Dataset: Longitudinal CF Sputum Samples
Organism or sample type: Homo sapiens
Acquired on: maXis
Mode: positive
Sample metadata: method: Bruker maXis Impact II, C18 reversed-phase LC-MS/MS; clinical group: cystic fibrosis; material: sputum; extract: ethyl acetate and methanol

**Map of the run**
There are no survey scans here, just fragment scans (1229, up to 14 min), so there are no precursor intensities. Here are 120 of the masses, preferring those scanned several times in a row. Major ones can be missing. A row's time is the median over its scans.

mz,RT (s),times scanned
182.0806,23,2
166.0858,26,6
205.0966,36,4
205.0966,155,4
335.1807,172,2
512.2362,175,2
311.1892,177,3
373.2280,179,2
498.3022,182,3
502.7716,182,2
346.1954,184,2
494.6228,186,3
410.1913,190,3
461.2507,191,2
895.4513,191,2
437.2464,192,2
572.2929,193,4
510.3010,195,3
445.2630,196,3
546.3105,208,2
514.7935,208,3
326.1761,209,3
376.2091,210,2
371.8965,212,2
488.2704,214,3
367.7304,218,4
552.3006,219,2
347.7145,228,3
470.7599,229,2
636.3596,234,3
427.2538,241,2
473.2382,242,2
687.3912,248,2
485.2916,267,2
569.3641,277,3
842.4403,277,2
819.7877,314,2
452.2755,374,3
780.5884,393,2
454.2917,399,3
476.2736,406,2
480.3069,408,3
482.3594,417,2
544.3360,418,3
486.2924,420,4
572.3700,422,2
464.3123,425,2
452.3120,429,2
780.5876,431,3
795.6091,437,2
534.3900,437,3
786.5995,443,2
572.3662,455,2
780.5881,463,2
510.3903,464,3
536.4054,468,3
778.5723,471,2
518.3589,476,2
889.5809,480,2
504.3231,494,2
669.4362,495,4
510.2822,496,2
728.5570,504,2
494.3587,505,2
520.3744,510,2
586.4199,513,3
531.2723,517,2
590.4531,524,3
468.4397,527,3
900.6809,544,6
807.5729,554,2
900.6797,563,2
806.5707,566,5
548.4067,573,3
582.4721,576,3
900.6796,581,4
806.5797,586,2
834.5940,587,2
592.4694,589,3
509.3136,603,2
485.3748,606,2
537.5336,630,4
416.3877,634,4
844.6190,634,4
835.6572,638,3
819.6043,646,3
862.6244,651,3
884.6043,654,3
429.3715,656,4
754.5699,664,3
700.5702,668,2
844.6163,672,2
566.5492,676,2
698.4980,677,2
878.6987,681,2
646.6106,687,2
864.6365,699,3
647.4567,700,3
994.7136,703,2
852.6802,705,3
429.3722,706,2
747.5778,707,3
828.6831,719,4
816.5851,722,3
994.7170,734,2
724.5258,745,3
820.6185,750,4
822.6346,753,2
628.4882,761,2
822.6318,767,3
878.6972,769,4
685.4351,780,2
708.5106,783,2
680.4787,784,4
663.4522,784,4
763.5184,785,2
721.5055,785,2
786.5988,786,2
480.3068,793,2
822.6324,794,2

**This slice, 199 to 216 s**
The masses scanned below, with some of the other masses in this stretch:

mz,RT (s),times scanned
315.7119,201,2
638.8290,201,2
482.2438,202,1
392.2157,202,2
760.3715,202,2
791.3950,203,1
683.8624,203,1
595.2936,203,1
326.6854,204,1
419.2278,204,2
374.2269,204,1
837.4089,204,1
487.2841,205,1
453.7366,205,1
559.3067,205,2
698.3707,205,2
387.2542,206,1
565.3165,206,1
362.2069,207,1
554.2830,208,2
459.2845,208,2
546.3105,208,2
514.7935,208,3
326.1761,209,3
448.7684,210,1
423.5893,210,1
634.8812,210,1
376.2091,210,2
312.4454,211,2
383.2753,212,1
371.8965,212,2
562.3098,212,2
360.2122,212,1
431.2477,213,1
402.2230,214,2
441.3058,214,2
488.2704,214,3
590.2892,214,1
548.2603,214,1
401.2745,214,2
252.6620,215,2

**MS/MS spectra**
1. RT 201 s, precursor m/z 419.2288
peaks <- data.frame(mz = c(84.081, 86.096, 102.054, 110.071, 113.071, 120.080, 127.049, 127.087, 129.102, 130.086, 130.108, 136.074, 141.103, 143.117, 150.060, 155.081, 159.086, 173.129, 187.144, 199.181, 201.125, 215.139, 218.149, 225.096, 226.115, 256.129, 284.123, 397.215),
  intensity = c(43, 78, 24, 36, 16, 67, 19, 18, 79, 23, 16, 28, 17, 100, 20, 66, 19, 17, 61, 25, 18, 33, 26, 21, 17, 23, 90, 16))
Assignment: Low-mass fragments fit 155.081 C7H11N2O2+, 130.086 C6H12NO2+, 129.102 C6H13N2O+, 127.049 C5H7N2O2+, 113.071 C5H9N2O+, 110.071 C5H8N3+, 86.096 C5H12N+, 84.081 C5H10N+. Often a marker: 110.071 (histidine immonium), 86.096 (leucine or isoleucine immonium), 84.081 (lysine or pipecolate immonium); isomers are possible. No formula scored well. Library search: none.

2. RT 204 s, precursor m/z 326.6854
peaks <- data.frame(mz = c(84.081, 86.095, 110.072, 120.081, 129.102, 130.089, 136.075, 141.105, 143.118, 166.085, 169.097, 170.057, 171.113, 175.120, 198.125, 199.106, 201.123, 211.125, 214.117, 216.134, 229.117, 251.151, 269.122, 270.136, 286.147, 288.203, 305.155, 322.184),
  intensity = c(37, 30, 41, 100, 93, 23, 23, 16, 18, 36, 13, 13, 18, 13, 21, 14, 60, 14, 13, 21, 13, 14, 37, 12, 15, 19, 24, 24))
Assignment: Low-mass fragments fit 120.081 C8H10N+, 84.081 C5H10N+. Often a marker: 120.081 (phenylalanine immonium), 84.081 (lysine or pipecolate immonium); isomers are possible. No formula scored well. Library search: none.

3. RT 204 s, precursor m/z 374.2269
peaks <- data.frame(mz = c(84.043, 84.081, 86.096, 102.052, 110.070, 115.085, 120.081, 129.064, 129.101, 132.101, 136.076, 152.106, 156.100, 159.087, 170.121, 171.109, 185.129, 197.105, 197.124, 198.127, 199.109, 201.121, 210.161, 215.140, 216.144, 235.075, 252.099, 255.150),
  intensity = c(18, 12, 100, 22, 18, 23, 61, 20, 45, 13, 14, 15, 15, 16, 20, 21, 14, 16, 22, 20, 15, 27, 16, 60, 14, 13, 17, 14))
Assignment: The ion is C17H32N3O6+. A better scan would help confirm this.

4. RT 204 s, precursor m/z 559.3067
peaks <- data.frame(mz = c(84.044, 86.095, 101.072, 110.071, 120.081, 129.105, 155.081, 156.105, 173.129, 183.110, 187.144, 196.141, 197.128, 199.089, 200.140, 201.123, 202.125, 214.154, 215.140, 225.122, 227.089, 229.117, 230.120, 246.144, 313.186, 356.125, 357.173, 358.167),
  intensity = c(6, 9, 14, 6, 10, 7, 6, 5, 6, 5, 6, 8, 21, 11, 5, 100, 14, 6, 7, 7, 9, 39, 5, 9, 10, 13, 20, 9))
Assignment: C24H43N6O9+; most likely C24H42N6O9 as [M+H]+. No structure assigned. Confidence 0.72.
Peak formulas, by exact mass:
- 246.144 C10H20N3O4+
- 229.117 C10H17N2O4+
- 227.089 C7H11N6O3+
- 225.122 C11H17N2O3+
- 214.154 C10H20N3O2+
- 201.123 C9H17N2O3+
- 197.128 C10H17N2O2+
- 187.144 C9H19N2O2+
- 155.081 C7H11N2O2+
- 120.081 C8H10N+
- 110.071 C5H8N3+
- 86.095 C5H12N+
- 84.044 C4H6NO+

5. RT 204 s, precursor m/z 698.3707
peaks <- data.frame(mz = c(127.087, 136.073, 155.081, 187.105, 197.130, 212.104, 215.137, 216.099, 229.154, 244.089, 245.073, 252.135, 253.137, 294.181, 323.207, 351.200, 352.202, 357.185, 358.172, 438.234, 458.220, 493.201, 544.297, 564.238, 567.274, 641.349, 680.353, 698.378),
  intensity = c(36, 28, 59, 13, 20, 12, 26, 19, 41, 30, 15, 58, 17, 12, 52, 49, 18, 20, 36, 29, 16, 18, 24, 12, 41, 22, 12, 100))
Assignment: Low-mass fragments fit 155.081 C7H11N2O2+. No formula scored well. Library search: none.

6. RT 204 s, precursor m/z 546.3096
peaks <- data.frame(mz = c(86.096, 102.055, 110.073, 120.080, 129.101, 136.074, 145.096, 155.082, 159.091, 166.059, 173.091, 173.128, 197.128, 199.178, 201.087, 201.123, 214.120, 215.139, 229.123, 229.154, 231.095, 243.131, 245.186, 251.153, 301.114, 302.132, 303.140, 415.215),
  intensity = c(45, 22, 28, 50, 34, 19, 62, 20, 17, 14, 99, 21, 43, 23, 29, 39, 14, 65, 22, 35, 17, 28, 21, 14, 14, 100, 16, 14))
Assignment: Low-mass fragments fit 173.128 C8H17N2O2+, 173.091 C7H13N2O3+, 159.091 C10H11N2+, 120.080 C8H10N+, 86.096 C5H12N+. Often a marker: 159.091 (tryptophan immonium), 120.080 (phenylalanine immonium), 86.096 (leucine or isoleucine immonium); isomers are possible. No formula scored well. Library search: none.

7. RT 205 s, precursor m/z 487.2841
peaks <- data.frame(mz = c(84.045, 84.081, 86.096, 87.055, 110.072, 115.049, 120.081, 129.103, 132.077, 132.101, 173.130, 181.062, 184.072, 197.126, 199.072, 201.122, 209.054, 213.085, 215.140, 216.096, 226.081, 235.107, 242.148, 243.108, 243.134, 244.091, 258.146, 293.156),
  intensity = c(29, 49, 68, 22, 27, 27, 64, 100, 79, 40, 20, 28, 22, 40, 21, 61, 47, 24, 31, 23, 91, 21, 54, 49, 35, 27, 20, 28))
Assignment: Best ion formula, uncertain: C21H39N6O7+. Confidence 0.69.
Peak formulas, by exact mass:
- 293.156 C9H21N6O5+
- 244.091 C7H12N6O4+•
- 243.108 C9H15N4O4+
- 242.148 C9H18N6O2+•
- 235.107 C12H15N2O3+
- 226.081 C9H12N3O4+
- 216.096 C8H14N3O4+
- 213.085 C7H11N5O3+•
- 209.054 C9H9N2O4+
- 201.122 C9H17N2O3+
- 197.126 C8H15N5O+•
- 181.062 C11H7N3+•
- 132.101 C6H14NO2+
- 129.103 C6H13N2O+
- 120.081 C8H10N+
- 115.049 C4H7N2O2+
- 87.055 C3H7N2O+
- 86.096 C5H12N+
- 84.081 C5H10N+
- 84.045 C4H6NO+

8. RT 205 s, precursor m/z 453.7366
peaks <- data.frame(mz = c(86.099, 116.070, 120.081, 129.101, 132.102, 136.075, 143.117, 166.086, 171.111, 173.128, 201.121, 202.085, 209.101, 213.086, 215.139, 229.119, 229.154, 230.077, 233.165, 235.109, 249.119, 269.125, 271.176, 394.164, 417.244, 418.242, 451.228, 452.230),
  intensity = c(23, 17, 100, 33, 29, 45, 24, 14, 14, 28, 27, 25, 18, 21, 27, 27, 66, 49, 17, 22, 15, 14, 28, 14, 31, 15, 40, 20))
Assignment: Low-mass fragments fit 173.128 C8H17N2O2+, 166.086 C9H12NO2+, 143.117 C7H15N2O+, 136.075 C8H10NO+. Often a marker: 136.075 (tyrosine immonium); isomers are possible. No formula scored well. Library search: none.

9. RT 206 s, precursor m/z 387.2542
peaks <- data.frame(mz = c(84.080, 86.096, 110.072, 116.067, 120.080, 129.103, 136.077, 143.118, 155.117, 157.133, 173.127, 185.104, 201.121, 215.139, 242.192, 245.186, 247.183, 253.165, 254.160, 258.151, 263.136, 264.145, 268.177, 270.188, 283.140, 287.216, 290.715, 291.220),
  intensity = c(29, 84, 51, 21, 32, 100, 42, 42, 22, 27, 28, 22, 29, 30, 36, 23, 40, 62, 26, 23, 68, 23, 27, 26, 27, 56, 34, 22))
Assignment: Low-mass fragments fit 157.133 C8H17N2O+, 155.117 C8H15N2O+, 120.080 C8H10N+, 86.096 C5H12N+. Often a marker: 120.080 (phenylalanine immonium), 86.096 (leucine or isoleucine immonium); isomers are possible. No formula scored well. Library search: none.

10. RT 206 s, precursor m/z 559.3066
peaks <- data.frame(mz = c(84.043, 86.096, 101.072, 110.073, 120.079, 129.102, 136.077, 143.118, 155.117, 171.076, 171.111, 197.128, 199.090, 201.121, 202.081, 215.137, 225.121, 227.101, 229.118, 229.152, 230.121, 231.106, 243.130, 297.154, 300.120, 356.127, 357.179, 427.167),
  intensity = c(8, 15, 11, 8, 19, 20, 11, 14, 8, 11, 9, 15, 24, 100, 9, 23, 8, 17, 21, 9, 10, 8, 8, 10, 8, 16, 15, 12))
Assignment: Best ion formula, uncertain: C24H43N6O9+. A better scan would help confirm this. Confidence 0.73.
Peak formulas, by exact mass:
- 427.167 C17H25N5O8+•
- 297.154 C12H25O8+
- 227.101 C8H13N5O3+•
- 202.081 C7H12N3O4+
- 197.128 C10H17N2O2+
- 171.076 C7H11N2O3+
- 143.118 C7H15N2O+
- 129.102 C6H13N2O+
- 101.072 C4H9N2O+
- 86.096 C5H12N+

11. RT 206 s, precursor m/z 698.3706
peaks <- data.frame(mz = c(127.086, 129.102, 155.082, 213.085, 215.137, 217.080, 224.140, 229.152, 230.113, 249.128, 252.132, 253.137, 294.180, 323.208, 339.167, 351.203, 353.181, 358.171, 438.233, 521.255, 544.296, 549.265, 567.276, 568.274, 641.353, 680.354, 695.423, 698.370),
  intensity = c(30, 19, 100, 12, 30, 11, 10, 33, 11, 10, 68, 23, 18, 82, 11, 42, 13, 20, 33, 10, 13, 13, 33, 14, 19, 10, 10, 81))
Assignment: C31H52N7O11+; most likely C31H51N7O11 as [M+H]+. No structure assigned. Confidence 0.73.
Peak formulas, by exact mass:
- 698.370 C31H52N7O11+ precursor
- 567.276 C25H39N6O9+
- 549.265 C25H37N6O8+
- 544.296 C24H42N5O9+
- 521.255 C20H37N6O10+
- 353.181 C16H25N4O5+
- 339.167 C17H25NO6+•
- 323.208 C16H27N4O3+
- 294.180 C15H24N3O3+
- 252.132 C10H16N6O2+•
- 230.113 C9H16N3O4+
- 224.140 C13H20O3+•
- 217.080 C6H11N5O4+•
- 213.085 C7H11N5O3+•
- 155.082 C7H11N2O2+
- 129.102 C6H13N2O+
- 127.086 C6H11N2O+

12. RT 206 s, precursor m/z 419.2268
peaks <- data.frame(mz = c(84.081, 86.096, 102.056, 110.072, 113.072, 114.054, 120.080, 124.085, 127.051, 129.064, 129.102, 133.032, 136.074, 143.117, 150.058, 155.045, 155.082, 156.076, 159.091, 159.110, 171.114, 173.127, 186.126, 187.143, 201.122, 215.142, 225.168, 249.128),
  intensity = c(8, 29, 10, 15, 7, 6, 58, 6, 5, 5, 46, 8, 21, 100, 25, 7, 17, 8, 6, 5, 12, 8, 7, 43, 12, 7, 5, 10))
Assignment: Low-mass fragments fit 156.076 C6H10N3O2+, 155.045 C6H7N2O3+, 143.117 C7H15N2O+, 129.102 C6H13N2O+, 120.080 C8H10N+, 114.054 C5H8NO2+, 86.096 C5H12N+. Often a marker: 120.080 (phenylalanine immonium), 86.096 (leucine or isoleucine immonium); isomers are possible. No formula scored well. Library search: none.

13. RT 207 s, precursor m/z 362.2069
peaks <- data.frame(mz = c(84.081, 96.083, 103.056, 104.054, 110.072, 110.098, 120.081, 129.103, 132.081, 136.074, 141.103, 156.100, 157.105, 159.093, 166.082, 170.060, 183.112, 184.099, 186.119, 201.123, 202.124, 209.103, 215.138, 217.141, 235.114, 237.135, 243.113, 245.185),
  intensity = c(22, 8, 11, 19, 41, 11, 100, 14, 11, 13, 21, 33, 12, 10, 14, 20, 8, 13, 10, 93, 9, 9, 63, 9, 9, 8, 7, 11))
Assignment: Best ion formula, uncertain: C19H28N3O4+. Confidence 0.53.
Peak formulas, by exact mass:
- 215.138 C10H19N2O3+
- 201.123 C9H17N2O3+
- 184.099 C12H12N2+•
- 183.112 C9H15N2O2+
- 170.060 C11H8NO+
- 166.082 C4H12N3O4+
- 136.074 C8H10NO+
- 132.081 C9H10N+
- 120.081 C8H10N+
- 110.072 C5H8N3+
- 84.081 C5H10N+

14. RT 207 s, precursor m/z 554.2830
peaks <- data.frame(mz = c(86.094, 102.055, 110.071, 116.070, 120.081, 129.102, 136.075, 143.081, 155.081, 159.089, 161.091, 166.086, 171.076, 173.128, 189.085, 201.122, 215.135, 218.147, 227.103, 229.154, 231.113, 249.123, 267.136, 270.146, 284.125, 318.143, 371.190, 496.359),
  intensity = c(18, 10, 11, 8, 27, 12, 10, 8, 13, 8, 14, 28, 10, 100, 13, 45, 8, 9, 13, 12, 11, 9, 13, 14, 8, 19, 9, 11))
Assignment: C25H40N5O9+; most likely C25H39N5O9 as [M+H]+. No structure assigned. Confidence 0.80.
Peak formulas, by exact mass:
- 371.190 C16H27N4O6+
- 267.136 C16H17N3O+•
- 249.123 C13H17N2O3+
- 231.113 C13H15N2O2+
- 229.154 C11H21N2O3+
- 201.122 C9H17N2O3+
- 173.128 C8H17N2O2+
- 171.076 C7H11N2O3+
- 166.086 C9H12NO2+
- 161.091 C6H13N2O3+
- 155.081 C7H11N2O2+
- 143.081 C6H11N2O2+
- 136.075 C8H10NO+
- 129.102 C6H13N2O+
- 120.081 C8H10N+
- 116.070 C5H10NO2+
- 110.071 C5H8N3+
- 102.055 C4H8NO2+

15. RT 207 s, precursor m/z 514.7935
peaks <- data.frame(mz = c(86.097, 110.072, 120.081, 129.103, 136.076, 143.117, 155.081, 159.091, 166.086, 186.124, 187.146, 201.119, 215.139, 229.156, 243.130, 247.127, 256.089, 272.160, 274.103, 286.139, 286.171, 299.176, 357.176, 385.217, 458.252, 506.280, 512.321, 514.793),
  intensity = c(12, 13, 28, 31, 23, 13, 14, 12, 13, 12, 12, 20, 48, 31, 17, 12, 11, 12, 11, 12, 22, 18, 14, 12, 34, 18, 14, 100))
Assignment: Low-mass fragments fit 155.081 C7H11N2O2+, 86.097 C5H12N+. Often a marker: 86.097 (leucine or isoleucine immonium); isomers are possible. No formula scored well. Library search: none.

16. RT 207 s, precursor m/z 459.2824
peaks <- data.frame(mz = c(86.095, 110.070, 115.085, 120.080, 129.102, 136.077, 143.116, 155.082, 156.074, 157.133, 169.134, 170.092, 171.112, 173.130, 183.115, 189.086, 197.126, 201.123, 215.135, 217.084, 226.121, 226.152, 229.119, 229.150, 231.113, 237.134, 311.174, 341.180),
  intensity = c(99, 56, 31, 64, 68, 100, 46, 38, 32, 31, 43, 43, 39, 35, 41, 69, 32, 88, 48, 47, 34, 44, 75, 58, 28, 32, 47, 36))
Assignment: Low-mass fragments fit 171.112 C8H15N2O2+, 170.092 C7H12N3O2+, 157.133 C8H17N2O+, 129.102 C6H13N2O+, 120.080 C8H10N+. Often a marker: 120.080 (phenylalanine immonium); isomers are possible. No formula scored well. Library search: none.

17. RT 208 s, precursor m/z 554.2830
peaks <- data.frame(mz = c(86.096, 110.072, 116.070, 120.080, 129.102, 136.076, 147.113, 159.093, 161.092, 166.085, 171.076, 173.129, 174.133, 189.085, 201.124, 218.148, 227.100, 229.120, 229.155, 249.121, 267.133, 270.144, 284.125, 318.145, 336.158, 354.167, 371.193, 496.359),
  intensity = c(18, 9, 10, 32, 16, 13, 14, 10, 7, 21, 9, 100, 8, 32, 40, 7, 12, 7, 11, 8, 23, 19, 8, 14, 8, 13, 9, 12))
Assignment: C25H40N5O9+; most likely C25H39N5O9 as [M+H]+. No structure assigned. Confidence 0.79.
Peak formulas, by exact mass:
- 354.167 C18H26O7+•
- 318.145 C18H22O5+•
- 270.144 C12H20N3O4+
- 267.133 C13H19N2O4+
- 229.155 C11H21N2O3+
- 218.148 C9H20N3O3+
- 173.129 C8H17N2O2+
- 171.076 C7H11N2O3+
- 161.092 C6H13N2O3+
- 147.113 C6H15N2O2+
- 129.102 C6H13N2O+
- 120.080 C8H10N+
- 116.070 C5H10NO2+
- 86.096 C5H12N+

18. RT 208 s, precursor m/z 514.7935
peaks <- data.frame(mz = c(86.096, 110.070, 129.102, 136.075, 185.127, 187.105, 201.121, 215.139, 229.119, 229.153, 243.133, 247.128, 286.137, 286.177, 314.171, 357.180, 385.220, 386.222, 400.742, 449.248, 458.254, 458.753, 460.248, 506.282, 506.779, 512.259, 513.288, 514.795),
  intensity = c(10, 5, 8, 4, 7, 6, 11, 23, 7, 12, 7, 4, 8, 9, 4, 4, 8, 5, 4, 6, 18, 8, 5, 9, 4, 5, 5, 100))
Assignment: Low-mass fragments fit 136.075 C8H10NO+, 129.102 C6H13N2O+, 86.096 C5H12N+. Often a marker: 136.075 (tyrosine immonium), 86.096 (leucine or isoleucine immonium); isomers are possible. No formula scored well. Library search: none.

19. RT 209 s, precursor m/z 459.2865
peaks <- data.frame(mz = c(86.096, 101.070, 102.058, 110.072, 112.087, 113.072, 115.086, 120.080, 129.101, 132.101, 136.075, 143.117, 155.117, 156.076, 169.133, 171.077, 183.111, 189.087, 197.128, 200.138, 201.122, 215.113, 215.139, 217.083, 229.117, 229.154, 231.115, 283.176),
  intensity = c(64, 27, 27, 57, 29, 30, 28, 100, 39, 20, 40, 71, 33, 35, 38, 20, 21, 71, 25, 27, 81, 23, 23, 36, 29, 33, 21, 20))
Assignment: Low-mass fragments fit 169.133 C9H17N2O+, 115.086 C5H11N2O+, 112.087 C5H10N3+, 86.096 C5H12N+. Often a marker: 86.096 (leucine or isoleucine immonium); isomers are possible. No formula scored well. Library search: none.

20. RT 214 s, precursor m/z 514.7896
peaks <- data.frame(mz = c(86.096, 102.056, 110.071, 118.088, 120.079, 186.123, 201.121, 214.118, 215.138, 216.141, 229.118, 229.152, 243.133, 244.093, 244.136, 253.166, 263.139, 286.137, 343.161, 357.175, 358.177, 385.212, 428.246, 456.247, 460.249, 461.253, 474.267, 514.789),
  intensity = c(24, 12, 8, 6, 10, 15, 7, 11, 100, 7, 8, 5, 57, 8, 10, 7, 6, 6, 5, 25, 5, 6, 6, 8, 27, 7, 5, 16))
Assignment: Low-mass fragments fit 110.071 C5H8N3+, 86.096 C5H12N+. Often a marker: 86.096 (leucine or isoleucine immonium); isomers are possible. No formula scored well. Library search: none.

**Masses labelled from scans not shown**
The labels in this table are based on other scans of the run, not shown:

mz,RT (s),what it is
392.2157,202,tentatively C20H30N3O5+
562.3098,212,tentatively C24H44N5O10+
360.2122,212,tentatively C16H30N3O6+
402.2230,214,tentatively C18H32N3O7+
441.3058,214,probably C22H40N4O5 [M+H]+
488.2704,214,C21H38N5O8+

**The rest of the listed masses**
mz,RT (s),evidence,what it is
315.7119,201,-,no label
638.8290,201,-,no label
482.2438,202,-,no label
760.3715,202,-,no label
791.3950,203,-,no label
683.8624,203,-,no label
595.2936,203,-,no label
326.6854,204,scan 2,no label
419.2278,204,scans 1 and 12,no label
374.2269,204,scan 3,probably C17H32N3O6+
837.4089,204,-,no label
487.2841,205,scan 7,tentatively C21H39N6O7+
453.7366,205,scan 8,no label
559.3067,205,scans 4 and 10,probably C24H42N6O9 [M+H]+
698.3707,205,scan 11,probably C31H51N7O11 [M+H]+
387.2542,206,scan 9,no label
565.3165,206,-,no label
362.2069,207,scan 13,tentatively C19H28N3O4+
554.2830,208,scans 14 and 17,probably C25H39N5O9 [M+H]+
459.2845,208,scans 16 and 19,no label
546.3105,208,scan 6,no label
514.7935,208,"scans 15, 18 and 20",no label
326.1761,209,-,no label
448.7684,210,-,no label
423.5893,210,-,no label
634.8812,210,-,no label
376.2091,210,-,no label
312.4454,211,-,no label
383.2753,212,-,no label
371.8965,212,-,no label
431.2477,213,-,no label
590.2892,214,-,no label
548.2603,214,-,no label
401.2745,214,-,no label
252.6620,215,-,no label